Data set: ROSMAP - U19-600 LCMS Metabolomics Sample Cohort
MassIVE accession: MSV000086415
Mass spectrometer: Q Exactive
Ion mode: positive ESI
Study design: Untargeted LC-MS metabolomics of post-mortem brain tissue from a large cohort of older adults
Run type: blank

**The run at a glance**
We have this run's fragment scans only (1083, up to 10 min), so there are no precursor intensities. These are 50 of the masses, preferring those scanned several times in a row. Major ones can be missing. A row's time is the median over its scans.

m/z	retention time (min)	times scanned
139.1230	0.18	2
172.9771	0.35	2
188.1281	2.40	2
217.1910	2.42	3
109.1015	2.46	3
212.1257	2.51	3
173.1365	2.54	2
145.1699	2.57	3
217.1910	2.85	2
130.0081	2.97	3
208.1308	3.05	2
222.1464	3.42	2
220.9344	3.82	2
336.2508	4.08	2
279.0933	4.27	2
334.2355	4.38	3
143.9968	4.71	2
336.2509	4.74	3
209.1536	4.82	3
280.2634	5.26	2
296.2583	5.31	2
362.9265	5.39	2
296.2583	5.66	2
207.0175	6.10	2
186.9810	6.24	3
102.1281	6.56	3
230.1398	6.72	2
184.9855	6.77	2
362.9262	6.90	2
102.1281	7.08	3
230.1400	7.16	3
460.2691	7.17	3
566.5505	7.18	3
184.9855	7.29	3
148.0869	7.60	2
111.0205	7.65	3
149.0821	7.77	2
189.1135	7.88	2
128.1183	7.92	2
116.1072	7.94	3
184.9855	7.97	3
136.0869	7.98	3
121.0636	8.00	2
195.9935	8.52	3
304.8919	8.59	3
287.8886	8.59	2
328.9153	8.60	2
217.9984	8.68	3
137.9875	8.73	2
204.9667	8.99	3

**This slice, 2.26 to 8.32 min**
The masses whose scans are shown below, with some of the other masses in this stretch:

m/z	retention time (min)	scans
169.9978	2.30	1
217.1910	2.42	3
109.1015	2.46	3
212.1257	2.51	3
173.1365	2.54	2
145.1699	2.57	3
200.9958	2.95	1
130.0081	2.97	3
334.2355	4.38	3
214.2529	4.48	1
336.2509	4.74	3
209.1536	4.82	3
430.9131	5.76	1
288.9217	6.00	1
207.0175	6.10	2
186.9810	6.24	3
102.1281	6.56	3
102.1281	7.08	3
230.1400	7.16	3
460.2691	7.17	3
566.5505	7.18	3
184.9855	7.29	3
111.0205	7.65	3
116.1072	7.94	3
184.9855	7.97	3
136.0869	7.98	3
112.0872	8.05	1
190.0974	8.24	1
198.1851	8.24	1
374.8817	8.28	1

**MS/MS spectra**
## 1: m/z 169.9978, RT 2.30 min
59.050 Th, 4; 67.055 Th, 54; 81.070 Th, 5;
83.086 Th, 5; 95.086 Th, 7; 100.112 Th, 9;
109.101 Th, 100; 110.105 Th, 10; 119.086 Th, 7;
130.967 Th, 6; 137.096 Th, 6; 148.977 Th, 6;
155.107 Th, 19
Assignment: No confident match or formula.

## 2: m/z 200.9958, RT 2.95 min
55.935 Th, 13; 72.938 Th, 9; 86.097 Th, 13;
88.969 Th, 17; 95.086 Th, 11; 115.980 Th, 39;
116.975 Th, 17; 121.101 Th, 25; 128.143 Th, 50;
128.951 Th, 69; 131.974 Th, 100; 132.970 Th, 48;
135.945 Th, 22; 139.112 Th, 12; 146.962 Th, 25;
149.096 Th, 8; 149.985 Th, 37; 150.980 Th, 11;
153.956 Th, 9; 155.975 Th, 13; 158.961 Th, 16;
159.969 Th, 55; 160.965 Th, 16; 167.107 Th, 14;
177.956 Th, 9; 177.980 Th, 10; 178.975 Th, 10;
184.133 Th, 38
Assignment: Reads as inorganic or metal-containing ion. (p = 0.80)

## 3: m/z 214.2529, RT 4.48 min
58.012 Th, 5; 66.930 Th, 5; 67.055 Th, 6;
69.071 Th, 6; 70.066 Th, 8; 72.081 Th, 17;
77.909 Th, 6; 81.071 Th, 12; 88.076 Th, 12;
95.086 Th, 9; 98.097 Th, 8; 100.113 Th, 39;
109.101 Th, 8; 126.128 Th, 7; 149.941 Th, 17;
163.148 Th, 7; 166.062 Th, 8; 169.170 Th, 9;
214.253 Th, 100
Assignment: C14H32N+; most likely C14H31N as [M+H]+. No structure assigned.

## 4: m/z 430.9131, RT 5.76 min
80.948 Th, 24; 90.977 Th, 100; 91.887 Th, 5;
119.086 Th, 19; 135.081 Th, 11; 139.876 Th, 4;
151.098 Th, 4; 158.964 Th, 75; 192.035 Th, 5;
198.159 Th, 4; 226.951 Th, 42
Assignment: Reads as salt cluster ion. (p = 0.84)

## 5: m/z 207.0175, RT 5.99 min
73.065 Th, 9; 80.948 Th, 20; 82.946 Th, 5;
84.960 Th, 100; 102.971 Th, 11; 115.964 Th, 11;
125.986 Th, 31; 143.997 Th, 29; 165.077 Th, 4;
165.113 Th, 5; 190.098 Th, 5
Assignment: Reads as inorganic or metal-containing ion. (p = 0.80)

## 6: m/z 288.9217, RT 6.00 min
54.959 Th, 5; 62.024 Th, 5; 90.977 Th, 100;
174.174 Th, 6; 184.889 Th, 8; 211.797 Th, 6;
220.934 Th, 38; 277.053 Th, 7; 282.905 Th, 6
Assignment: Reads as inorganic or metal-containing ion. (p = 0.80)

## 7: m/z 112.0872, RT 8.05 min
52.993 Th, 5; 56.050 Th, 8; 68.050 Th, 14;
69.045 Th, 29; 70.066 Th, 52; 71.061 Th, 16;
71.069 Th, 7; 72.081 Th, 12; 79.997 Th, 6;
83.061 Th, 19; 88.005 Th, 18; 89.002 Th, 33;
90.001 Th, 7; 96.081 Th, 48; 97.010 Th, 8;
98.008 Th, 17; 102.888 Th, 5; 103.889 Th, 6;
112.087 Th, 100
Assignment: C5H10N3+; most likely C5H9N3 as [M+H]+. No structure assigned. This scan alone may not settle the call. (p = 0.72)

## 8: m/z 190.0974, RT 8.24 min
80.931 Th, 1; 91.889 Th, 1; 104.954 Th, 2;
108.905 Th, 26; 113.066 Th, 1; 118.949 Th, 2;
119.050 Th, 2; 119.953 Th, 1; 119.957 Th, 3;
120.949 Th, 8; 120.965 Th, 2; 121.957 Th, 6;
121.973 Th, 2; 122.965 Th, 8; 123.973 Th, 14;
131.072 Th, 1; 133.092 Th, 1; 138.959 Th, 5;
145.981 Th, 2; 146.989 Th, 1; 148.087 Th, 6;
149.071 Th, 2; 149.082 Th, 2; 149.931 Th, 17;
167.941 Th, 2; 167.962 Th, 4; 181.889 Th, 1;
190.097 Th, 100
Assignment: Reads as inorganic or metal-containing ion. (p = 0.80)

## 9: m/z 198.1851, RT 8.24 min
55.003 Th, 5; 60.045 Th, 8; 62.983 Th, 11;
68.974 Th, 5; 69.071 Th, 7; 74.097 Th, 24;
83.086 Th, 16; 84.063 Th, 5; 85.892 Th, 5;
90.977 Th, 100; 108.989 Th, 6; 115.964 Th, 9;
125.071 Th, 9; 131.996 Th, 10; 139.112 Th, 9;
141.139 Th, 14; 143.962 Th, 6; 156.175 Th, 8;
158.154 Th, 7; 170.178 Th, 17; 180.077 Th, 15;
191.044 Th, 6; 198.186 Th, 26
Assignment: Tentative composition C12H24NO+. Some main peaks are unassigned, so the spectrum may be mixed.

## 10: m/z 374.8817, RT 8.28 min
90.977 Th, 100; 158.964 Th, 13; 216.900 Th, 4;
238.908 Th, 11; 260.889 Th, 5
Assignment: Reads as inorganic or metal-containing ion. (p = 0.80)

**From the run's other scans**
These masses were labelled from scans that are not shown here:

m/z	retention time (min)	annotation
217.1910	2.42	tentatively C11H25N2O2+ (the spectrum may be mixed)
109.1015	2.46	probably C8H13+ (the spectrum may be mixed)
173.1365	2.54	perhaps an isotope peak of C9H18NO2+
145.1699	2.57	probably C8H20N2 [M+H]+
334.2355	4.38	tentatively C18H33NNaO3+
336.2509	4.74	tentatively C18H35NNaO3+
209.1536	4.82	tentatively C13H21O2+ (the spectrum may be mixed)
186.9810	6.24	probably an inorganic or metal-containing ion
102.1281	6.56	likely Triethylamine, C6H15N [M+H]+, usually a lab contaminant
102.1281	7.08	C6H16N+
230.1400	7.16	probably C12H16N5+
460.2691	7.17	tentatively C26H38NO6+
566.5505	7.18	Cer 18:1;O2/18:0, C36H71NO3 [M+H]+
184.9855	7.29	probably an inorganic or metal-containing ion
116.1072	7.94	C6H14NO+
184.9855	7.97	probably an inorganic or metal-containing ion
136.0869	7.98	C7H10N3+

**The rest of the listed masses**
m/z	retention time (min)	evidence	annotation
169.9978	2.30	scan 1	not assigned
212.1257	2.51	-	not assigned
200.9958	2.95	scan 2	probably an inorganic or metal-containing ion
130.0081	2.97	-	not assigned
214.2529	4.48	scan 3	probably C14H31N [M+H]+
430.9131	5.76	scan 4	probably a salt cluster ion
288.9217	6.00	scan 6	probably an inorganic or metal-containing ion
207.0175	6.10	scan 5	probably an inorganic or metal-containing ion
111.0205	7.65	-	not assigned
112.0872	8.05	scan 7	probably C5H9N3 [M+H]+
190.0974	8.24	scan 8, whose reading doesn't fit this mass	not assigned
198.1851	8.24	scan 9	tentatively C12H24NO+ (the spectrum may be mixed)
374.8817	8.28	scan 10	probably an inorganic or metal-containing ion